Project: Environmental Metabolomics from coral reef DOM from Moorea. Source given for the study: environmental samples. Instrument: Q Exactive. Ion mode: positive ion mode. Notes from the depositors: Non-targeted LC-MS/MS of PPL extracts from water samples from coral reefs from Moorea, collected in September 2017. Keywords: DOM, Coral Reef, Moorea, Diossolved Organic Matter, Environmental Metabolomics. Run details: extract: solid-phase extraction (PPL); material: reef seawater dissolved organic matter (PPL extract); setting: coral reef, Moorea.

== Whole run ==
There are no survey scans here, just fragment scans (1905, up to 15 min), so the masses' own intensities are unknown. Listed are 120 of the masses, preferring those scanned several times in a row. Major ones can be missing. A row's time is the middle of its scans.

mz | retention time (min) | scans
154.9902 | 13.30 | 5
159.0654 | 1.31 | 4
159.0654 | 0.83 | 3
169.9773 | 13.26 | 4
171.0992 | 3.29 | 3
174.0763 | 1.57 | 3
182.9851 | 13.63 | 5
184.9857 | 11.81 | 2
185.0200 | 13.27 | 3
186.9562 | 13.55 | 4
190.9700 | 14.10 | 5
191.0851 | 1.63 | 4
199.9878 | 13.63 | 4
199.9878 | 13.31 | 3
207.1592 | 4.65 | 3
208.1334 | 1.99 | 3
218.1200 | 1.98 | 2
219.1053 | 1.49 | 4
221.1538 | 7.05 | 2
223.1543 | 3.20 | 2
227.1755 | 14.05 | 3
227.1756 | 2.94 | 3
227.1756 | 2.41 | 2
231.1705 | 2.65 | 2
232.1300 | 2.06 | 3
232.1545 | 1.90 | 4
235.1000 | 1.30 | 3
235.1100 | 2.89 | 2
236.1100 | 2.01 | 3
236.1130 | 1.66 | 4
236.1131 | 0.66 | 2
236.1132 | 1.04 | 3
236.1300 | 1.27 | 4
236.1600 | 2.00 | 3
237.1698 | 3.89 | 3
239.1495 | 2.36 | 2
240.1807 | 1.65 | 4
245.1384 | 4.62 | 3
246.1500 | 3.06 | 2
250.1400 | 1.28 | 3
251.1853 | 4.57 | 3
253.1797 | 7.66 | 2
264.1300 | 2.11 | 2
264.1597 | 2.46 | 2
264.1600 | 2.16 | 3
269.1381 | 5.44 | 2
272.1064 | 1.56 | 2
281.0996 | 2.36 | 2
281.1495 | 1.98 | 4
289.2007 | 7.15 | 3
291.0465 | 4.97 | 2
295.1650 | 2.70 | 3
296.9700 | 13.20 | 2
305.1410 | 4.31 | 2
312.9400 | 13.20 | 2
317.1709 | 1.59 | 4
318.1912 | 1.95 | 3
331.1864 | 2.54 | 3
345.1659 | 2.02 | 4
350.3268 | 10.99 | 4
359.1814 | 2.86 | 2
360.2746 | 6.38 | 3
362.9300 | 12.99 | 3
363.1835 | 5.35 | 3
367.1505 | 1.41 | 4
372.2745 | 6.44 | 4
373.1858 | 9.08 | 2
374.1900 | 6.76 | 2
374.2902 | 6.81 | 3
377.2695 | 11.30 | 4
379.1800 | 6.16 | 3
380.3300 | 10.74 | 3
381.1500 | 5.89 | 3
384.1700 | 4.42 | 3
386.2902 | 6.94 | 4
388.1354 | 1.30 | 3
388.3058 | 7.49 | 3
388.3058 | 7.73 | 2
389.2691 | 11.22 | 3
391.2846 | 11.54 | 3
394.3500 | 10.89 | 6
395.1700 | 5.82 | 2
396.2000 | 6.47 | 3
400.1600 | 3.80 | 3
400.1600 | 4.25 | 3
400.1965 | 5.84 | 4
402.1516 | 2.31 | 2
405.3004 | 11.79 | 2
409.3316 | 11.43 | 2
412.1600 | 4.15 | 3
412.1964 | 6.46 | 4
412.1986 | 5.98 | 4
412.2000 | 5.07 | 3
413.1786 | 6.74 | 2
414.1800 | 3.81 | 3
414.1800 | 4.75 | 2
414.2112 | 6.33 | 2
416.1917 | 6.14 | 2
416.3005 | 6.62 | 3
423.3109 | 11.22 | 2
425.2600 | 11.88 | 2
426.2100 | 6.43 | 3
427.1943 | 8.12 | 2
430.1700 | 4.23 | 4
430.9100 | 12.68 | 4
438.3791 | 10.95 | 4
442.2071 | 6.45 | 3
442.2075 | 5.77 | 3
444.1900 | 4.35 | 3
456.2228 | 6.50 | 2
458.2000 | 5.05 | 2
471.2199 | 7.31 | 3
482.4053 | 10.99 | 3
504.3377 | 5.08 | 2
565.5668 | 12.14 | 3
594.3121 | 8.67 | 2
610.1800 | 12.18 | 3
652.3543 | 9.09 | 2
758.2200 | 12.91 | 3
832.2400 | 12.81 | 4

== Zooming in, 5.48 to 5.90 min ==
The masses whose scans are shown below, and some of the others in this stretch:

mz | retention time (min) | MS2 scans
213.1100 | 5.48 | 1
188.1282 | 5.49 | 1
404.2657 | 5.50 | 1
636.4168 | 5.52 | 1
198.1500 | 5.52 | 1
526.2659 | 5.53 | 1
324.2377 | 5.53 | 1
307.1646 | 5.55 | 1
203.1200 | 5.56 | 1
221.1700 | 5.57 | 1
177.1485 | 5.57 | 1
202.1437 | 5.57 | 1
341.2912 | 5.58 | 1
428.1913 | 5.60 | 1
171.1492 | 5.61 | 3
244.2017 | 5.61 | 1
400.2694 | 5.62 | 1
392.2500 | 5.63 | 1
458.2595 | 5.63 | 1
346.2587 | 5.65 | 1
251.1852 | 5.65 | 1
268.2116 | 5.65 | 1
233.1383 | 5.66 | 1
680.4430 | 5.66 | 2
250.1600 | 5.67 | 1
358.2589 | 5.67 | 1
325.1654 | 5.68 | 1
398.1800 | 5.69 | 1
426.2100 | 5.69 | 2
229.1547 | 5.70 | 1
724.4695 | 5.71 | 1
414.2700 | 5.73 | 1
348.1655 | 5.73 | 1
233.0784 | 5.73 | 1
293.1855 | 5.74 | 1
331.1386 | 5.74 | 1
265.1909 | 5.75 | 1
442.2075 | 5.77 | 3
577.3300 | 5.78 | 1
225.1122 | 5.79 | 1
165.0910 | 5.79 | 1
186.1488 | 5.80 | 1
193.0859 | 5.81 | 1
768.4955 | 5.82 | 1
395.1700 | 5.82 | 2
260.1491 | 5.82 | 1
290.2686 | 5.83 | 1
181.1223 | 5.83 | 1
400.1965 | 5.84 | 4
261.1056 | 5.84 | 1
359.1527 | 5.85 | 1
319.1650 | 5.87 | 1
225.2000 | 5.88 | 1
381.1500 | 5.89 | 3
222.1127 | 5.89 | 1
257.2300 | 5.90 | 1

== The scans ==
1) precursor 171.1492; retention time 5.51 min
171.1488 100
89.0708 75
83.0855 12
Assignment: C9H19N2O+; most likely C9H18N2O as [M+H]+. No structure assigned.
Fragment ions:
- 83.0855 C6H11+ (loss of C3H8N2O)
- 89.0708 C3H9N2O+ (loss of C6H10)
- 171.1488 C9H19N2O+ (precursor)
Structure candidates for C9H18N2O [M+H]+, most likely first:
- 0.08 2-amino-N-cyclohexylpropanamide, CC(N)C(=O)NC1CCCCC1
- 0.04 2-(methylamino)-N-(1-methylcyclopentyl)acetamide, CNCC(=O)NC1(C)CCCC1
- 0.04 1-Cyclohexyl-3-ethylurea, CCNC(=O)NC1CCCCC1
- 0.84 not listed

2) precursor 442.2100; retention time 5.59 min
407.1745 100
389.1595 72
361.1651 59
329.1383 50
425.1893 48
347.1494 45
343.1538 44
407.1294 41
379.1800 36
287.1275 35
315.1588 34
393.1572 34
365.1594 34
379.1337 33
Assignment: No confident match or formula.

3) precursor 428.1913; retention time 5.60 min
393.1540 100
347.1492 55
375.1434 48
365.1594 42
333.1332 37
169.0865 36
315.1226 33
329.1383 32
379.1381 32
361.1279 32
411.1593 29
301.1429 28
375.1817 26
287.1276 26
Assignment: C20H30NO9+; most likely C20H26O9 as [M+NH4]+. No structure assigned.
Fragment ions:
- 169.0865 C9H13O3+
- 287.1276 C17H19O4+
- 301.1429 C18H21O4+
- 315.1226 C18H19O5+
- 329.1383 C19H21O5+
- 333.1332 C18H21O6+
- 347.1492 C19H23O6+
- 361.1279 C19H21O7+
- 365.1594 C19H25O7+ (loss of CH5NO2)
- 375.1434 C20H23O7+ (loss of 2 H2O + NH3)
- 379.1381 C19H23O8+
- 393.1540 C20H25O8+ (loss of H2O + NH3)

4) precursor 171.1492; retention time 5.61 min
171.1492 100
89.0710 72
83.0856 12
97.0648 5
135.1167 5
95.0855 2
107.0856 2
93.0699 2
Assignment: C9H19N2O+; most likely C9H18N2O as [M+H]+. No structure assigned.
Fragment ions:
- 83.0856 C6H11+ (loss of C3H8N2O)
- 89.0710 C3H9N2O+ (loss of C6H10)
- 97.0648 C6H9O+ (loss of C3H10N2)
- 171.1492 C9H19N2O+ (precursor)
Structure candidates for C9H18N2O [M+H]+, most likely first:
- 0.14 3-Cyclohexyl-1,1-dimethylurea, CN(C)C(=O)NC1CCCCC1
- 0.05 1-Cyclohexyl-3-ethylurea, CCNC(=O)NC1CCCCC1
- 0.81 not listed

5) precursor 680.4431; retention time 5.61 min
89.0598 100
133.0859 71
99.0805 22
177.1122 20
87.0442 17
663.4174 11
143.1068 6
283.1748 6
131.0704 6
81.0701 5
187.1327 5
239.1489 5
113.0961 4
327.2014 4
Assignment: C30H66NO15+; most likely C30H62O15 as [M+NH4]+. No structure assigned. Likely class: Organooxygen compounds.
Fragment ions:
- 81.0701 C6H9+
- 87.0442 C4H7O2+
- 89.0598 C4H9O2+
- 99.0805 C6H11O+
- 113.0961 C7H13O+
- 131.0704 C6H11O3+
- 133.0859 C6H13O3+
- 143.1068 C8H15O2+
- 177.1122 C8H17O4+
- 187.1327 C10H19O3+
- 239.1489 C10H23O6+
- 283.1748 C12H27O7+
- 663.4174 C30H63O15+ (loss of NH3)
Structure candidates for C30H62O15 [M+NH4]+, most likely first:
- 0.10 CCC(COCCOCCOCCOCCO)(COCCOCCOCCOCCO)COCCOCCOCCOCCO (in silico)
- 0.04 OCCOCCOCCOCCOCCOCCOCCCCOCCOCCOCCOCCOCCOCCOCCO
- 0.86 not listed

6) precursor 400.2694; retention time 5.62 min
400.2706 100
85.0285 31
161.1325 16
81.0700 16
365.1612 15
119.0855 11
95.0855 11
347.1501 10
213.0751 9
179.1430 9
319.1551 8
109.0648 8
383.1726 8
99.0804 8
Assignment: Lipid: CAR 14:2;O2 (C21H37NO6, [M+H]+).
Fragment ions:
- 81.0700 C6H9+
- 85.0285 C4H5O2+
- 95.0855 C7H11+
- 99.0804 C6H11O+
- 109.0648 C7H9O+
- 119.0855 C9H11+
- 161.1325 C12H17+
- 179.1430 C12H19O+
- 213.0751 C10H13O5+
- 400.2706 C21H38NO6+ (precursor)

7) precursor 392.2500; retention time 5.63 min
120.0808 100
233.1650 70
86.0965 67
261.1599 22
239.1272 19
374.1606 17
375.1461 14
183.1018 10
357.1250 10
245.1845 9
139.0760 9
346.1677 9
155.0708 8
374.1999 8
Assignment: Fragments with one fitting formula: 120.0808 C8H10N+, 86.0965 C5H12N+. Commonly read as 120.0808 (phenylalanine immonium), 86.0965 (leucine or isoleucine immonium), though other structures fit.

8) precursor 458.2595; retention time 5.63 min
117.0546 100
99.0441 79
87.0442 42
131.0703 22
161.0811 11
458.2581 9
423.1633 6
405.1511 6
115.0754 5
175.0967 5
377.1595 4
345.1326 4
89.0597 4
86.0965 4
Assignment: C19H40NO11+; most likely C19H36O11 as [M+NH4]+. No structure assigned. Likely class: Carboxylic acids and derivatives.
Fragment ions:
- 87.0442 C4H7O2+
- 99.0441 C5H7O2+
- 115.0754 C6H11O2+
- 117.0546 C5H9O3+
- 131.0703 C6H11O3+
- 161.0811 C7H13O4+
- 175.0967 C8H15O4+
- 458.2581 C19H40NO11+ (precursor)
Structure candidates for C19H36O11 [M+NH4]+, most likely first:
- 0.22 COC(=O)CCOCCOCCOCCOCCOCCOCCOCCC(=O)O
- 0.14 COC(=O)CCOCCOCCOCCOCCOCCOCCOCC(=O)OC
- 0.64 not listed

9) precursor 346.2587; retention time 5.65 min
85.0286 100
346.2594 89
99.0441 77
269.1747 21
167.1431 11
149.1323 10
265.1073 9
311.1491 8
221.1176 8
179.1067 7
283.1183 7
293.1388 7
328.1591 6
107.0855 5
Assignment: Level 3: CAR 11:0;O | C18H35NO5 | [M+H]+. Only the carbons, unsaturation and extra oxygens of the chain are known.
Fragment ions:
- 85.0286 C4H5O2+
- 99.0441 C5H7O2+
- 107.0855 C8H11+
- 149.1323 C11H17+
- 167.1431 C11H19O+
- 179.1067 C11H15O2+
- 269.1747 C15H25O4+
- 346.2594 C18H36NO5+ (precursor)

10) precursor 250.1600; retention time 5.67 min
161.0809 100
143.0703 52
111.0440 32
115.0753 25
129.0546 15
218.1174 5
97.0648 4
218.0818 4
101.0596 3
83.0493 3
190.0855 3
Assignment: Fragments with one fitting formula: 115.0753 C6H11O2+.

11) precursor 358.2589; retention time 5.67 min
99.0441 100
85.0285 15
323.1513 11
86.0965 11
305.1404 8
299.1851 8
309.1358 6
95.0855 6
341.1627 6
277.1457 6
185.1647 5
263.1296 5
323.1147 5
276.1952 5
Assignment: The ion is C19H36NO5+.
Fragment ions:
- 85.0285 C4H5O2+
- 86.0965 C5H12N+
- 95.0855 C7H11+
- 99.0441 C5H7O2+
- 276.1952 C17H26NO2+
- 299.1851 C16H27O5+ (loss of C3H9N)

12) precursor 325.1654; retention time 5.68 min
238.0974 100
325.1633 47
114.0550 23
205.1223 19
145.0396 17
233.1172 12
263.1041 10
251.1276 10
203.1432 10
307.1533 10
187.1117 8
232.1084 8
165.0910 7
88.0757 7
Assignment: Probably not a sample metabolite as such: calcium adduct ion, CaC12H28N3O3Na+.

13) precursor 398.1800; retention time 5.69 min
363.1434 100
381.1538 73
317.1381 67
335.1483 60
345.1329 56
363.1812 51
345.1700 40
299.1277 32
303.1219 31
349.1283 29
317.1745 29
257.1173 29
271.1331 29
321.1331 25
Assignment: C19H28NO8+; most likely C19H24O8 as [M+NH4]+. No structure assigned.
Fragment ions:
- 257.1173 C16H17O3+
- 271.1331 C17H19O3+
- 299.1277 C18H19O4+
- 303.1219 C17H19O5+
- 317.1381 C18H21O5+
- 321.1331 C17H21O6+ (loss of C2H7NO2)
- 335.1483 C18H23O6+ (loss of CH5NO2)
- 345.1329 C19H21O6+ (loss of 2 H2O + NH3)
- 349.1283 C18H21O7+
- 363.1434 C19H23O7+ (loss of H2O + NH3)
- 381.1538 C19H25O8+ (loss of NH3)

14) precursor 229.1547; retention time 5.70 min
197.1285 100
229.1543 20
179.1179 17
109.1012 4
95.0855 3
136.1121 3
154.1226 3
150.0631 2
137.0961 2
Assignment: C11H21N2O3+; most likely C11H20N2O3 as [M+H]+. No structure assigned. Likely class: Fatty Acyls.
Fragment ions:
- 179.1179 C10H15N2O+
- 197.1285 C10H17N2O2+ (loss of CH4O)
- 229.1543 C11H21N2O3+ (precursor)
Structure candidates for C11H20N2O3 [M+H]+, most likely first:
- 0.46 Desthiobiotin methyl ester, COC(=O)CCCCCC1NC(=O)NC1C
- 0.54 not listed

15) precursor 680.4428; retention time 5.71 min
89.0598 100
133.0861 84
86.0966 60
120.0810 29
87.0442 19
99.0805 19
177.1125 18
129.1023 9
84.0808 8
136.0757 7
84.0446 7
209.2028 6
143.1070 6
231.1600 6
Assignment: The ion is C30H66NO15+. Likely class: Organooxygen compounds.
Fragment ions:
- 87.0442 C4H7O2+
- 89.0598 C4H9O2+
- 99.0805 C6H11O+
- 133.0861 C6H13O3+
- 143.1070 C8H15O2+
- 177.1125 C8H17O4+
- 231.1600 C12H23O4+

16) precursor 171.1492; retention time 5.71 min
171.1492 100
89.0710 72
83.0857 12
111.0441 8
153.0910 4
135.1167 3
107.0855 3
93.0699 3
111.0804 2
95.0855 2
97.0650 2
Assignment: C9H19N2O+; most likely C9H18N2O as [M+H]+. No structure assigned.
Fragment ions:
- 83.0857 C6H11+ (loss of C3H8N2O)
- 89.0710 C3H9N2O+ (loss of C6H10)
- 107.0855 C8H11+
- 171.1492 C9H19N2O+ (precursor)
Structure candidates for C9H18N2O [M+H]+, most likely first:
- 0.14 3-Cyclohexyl-1,1-dimethylurea, CN(C)C(=O)NC1CCCCC1
- 0.05 1-Cyclohexyl-3-ethylurea, CCNC(=O)NC1CCCCC1
- 0.81 not listed

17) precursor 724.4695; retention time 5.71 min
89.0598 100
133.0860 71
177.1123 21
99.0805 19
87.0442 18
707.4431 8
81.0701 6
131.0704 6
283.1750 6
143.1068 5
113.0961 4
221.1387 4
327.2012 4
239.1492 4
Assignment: C32H70NO16+; most likely C32H66O16 as [M+NH4]+. No structure assigned. Likely class: Organooxygen compounds.
Fragment ions:
- 81.0701 C6H9+
- 87.0442 C4H7O2+
- 89.0598 C4H9O2+
- 99.0805 C6H11O+
- 113.0961 C7H13O+
- 131.0704 C6H11O3+
- 133.0860 C6H13O3+
- 143.1068 C8H15O2+
- 177.1123 C8H17O4+
- 283.1750 C12H27O7+
- 707.4431 C32H67O16+ (loss of NH3)

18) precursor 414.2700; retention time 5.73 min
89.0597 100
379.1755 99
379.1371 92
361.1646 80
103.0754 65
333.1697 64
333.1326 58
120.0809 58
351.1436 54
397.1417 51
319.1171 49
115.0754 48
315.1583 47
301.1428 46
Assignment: The ion is C18H40NO9+. This scan alone may not settle the call. Some main peaks are unassigned, so the spectrum may be mixed.

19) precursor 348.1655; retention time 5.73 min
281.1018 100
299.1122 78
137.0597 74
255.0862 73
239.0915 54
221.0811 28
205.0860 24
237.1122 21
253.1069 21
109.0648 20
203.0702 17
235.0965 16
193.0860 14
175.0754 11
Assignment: C15H26NO8+; most likely C15H22O8 as [M+NH4]+. No structure assigned.
Fragment ions:
- 109.0648 C7H9O+
- 137.0597 C8H9O2+
- 175.0754 C11H11O2+
- 203.0702 C12H11O3+
- 205.0860 C12H13O3+
- 221.0811 C12H13O4+
- 235.0965 C13H15O4+
- 237.1122 C13H17O4+
- 239.0915 C12H15O5+
- 253.1069 C13H17O5+
- 255.0862 C12H15O6+
- 281.1018 C14H17O6+
- 299.1122 C14H19O7+

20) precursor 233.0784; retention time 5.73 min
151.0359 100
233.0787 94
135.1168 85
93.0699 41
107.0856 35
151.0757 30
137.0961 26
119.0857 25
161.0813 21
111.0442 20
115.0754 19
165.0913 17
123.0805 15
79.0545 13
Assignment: C11H14NaO4+; most likely C11H14O4 as [M+Na]+. No structure assigned. This scan alone may not settle the call.
Fragment ions:
- 79.0545 C6H7+
- 93.0699 C7H9+
- 107.0856 C8H11+
- 111.0442 C6H7O2+
- 115.0754 C6H11O2+
- 119.0857 C9H11+
- 123.0805 C8H11O+
- 137.0961 C9H13O+ (loss of C2HNaO3)
- 151.0359 C6H8NaO3+ (loss of C5H6O)
- 151.0757 C9H11O2+ (loss of C2H3NaO2)
- 161.0813 C7H13O4+ (loss of C4HNa)
- 165.0913 C10H13O2+ (loss of CHNaO2)
- 233.0787 C11H14NaO4+ (precursor)

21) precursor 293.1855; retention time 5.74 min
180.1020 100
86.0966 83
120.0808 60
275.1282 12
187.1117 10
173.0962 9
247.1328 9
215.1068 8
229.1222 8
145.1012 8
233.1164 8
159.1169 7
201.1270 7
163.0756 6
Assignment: [M+H]+ of C16H24N2O3; a weak lead is COC(=O)C(Cc1ccccc1)NC(=O)C(N)CC(C)C or something close to it. Likely class: Carboxylic acids and derivatives.
Fragment ions:
- 86.0966 C5H12N+
- 120.0808 C8H10N+
- 145.1012 C11H13+
- 159.1169 C12H15+
- 163.0756 C10H11O2+
- 173.0962 C12H13O+
- 180.1020 C10H14NO2+
- 187.1117 C13H15O+
- 201.1270 C14H17O+ (loss of C2H8N2O2)
- 215.1068 C14H15O2+
- 229.1222 C15H17O2+
- 233.1164 C14H17O3+ (loss of C2H8N2)
- 247.1328 C15H19O3+ (loss of CH6N2)
Structure candidates for C16H24N2O3 [M+H]+, most likely first:
- 0.39 COC(=O)C(Cc1ccccc1)NC(=O)C(N)CC(C)C
- 0.61 not listed

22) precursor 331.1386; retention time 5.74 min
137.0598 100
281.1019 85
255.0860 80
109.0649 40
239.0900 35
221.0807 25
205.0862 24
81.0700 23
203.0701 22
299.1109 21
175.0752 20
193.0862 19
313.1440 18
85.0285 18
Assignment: Elutes with scan 19, and together they fit one molecule, C15H22O8, as [M+NH4]+ there and [M+H]+ here. That would make the ion C15H23O8+.
Fragment ions:
- 81.0700 C6H9+
- 85.0285 C4H5O2+
- 109.0649 C7H9O+
- 137.0598 C8H9O2+
- 175.0752 C11H11O2+
- 193.0862 C11H13O3+
- 203.0701 C12H11O3+
- 205.0862 C12H13O3+
- 221.0807 C12H13O4+
- 255.0860 C12H15O6+ (loss of C3H8O2)
- 281.1019 C14H17O6+

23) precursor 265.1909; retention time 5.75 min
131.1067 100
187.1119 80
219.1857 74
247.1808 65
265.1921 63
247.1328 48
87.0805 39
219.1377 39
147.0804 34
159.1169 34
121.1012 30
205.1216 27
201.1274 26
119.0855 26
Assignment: Best ion formula, uncertain: C15H25N2O2+.
Fragment ions:
- 87.0805 C5H11O+
- 119.0855 C9H11+
- 121.1012 C9H13+
- 131.1067 C7H15O2+
- 147.0804 C10H11O+
- 159.1169 C12H15+
- 187.1119 C13H15O+
- 201.1274 C14H17O+
- 205.1216 C13H17O2+ (loss of C2H8N2)
- 219.1377 C14H19O2+ (loss of CH6N2)
- 219.1857 C14H23N2+ (loss of CH2O2)
- 247.1808 C15H23N2O+ (loss of H2O)
- 265.1921 C15H25N2O2+ (precursor)

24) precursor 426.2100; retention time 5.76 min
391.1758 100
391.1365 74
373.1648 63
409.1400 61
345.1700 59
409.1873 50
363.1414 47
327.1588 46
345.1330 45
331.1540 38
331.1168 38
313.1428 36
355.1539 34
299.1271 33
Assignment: No annotation.

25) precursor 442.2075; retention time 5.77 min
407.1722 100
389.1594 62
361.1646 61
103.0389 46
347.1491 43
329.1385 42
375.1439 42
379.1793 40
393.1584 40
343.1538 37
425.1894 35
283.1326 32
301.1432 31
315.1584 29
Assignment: C21H32NO9+; most likely C21H28O9 as [M+NH4]+. No structure assigned.
Fragment ions:
- 103.0389 C4H7O3+
- 283.1326 C18H19O3+
- 301.1432 C18H21O4+
- 315.1584 C19H23O4+
- 329.1385 C19H21O5+
- 343.1538 C20H23O5+
- 347.1491 C19H23O6+
- 361.1646 C20H25O6+
- 375.1439 C20H23O7+
- 389.1594 C21H25O7+ (loss of 2 H2O + NH3)

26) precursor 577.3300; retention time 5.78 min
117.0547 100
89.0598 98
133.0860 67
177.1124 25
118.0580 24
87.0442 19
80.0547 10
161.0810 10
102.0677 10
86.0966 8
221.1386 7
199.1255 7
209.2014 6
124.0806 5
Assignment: Fragments with one fitting formula: 161.0810 C7H13O4+, 133.0860 C6H13O3+, 117.0547 C5H9O3+, 89.0598 C4H9O2+, 87.0442 C4H7O2+, 86.0966 C5H12N+. Commonly read as 133.0860 (polyethylene glycol unit), 89.0598 (polyethylene glycol unit), though other structures fit.

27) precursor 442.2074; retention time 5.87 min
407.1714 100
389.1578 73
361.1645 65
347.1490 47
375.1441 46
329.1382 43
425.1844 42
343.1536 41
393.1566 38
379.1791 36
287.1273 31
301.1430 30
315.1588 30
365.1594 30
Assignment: C21H32NO9+; most likely C21H28O9 as [M+NH4]+. No structure assigned.
Fragment ions:
- 301.1430 C18H21O4+
- 315.1588 C19H23O4+
- 329.1382 C19H21O5+
- 343.1536 C20H23O5+
- 347.1490 C19H23O6+
- 361.1645 C20H25O6+
- 365.1594 C19H25O7+ (loss of C2H7NO2)
- 375.1441 C20H23O7+

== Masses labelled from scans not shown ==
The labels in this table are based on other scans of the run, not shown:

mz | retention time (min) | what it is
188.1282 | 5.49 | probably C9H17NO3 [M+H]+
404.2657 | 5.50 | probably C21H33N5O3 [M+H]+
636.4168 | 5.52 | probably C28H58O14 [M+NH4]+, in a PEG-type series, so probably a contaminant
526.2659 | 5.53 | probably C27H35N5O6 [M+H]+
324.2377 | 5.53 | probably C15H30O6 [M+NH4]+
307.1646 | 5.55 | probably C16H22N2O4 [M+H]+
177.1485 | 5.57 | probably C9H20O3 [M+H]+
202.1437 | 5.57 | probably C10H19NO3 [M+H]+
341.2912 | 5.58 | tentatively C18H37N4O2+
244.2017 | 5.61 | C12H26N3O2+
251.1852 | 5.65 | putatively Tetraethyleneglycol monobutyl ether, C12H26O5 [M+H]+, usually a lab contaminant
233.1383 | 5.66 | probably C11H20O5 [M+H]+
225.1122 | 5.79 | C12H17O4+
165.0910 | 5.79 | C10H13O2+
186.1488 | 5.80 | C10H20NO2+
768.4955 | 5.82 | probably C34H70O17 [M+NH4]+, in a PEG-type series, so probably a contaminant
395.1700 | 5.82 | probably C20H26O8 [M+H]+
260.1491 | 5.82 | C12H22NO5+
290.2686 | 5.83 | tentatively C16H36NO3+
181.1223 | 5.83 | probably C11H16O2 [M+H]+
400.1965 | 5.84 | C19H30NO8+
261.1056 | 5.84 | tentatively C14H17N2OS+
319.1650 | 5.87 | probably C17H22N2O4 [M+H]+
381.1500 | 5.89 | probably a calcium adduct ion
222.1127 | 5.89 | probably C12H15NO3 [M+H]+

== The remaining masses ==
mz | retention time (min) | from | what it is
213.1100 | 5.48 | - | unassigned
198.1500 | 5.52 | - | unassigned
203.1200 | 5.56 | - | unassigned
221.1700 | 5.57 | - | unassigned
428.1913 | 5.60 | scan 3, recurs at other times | probably C20H26O9 [M+NH4]+ (perhaps background, or a peak's tail)
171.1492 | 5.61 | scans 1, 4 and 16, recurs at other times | probably C9H18N2O [M+H]+ (perhaps background, or a peak's tail)
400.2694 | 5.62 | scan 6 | CAR 14:2;O2, C21H37NO6 [M+H]+
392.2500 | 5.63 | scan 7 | unassigned
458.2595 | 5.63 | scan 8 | probably C19H36O11 [M+NH4]+
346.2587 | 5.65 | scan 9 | CAR 11:0;O, C18H35NO5 [M+H]+
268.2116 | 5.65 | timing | probably [M+NH4]+ of the molecule that gives 251.1852 (putatively Tetraethyleneglycol monobutyl ether), usually a lab contaminant
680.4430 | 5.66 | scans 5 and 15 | probably C30H62O15 [M+NH4]+, in a PEG-type series, so probably a contaminant
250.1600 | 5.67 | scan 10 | unassigned
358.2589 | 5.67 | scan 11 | C19H36NO5+
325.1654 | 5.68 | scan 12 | probably a calcium adduct ion
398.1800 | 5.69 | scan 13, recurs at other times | probably C19H24O8 [M+NH4]+ (perhaps background, or a peak's tail)
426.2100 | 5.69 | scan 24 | unassigned
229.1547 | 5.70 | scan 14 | probably C11H20N2O3 [M+H]+
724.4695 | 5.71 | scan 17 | probably C32H66O16 [M+NH4]+, in a PEG-type series, so probably a contaminant
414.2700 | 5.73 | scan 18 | probably C18H40NO9+ (the spectrum may be mixed)
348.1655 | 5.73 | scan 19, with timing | probably [M+NH4]+ of the molecule that gives 331.1386 (C15H22O8)
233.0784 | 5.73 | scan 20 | probably C11H14O4 [M+Na]+
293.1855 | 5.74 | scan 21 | tentatively COC(=O)C(Cc1ccccc1)NC(=O)C(N)CC(C)C or an isomer, C16H24N2O3 [M+H]+
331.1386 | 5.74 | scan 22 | probably C15H22O8 [M+H]+
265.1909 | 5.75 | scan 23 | tentatively C15H25N2O2+
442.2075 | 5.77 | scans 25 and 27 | probably C21H28O9 [M+NH4]+
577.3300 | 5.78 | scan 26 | unassigned
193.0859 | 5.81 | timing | probably [M+H-H2O]+ of the molecule that gives 233.0784 (C11H14O4)
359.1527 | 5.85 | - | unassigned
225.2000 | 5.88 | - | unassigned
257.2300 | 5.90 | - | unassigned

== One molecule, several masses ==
- At 5.65 min, 2 masses probably come from one molecule, putatively Tetraethyleneglycol monobutyl ether (C12H26O5), usually a lab contaminant: 251.1852 [M+H]+ and 268.2116 [M+NH4]+.
- At 5.73 min, 2 masses probably come from one molecule, C11H14O4: 233.0784 [M+Na]+ and 193.0859 [M+H-H2O]+.
- At 5.74 min, 2 masses probably come from one molecule, C15H22O8: 331.1386 [M+H]+ and 348.1655 [M+NH4]+.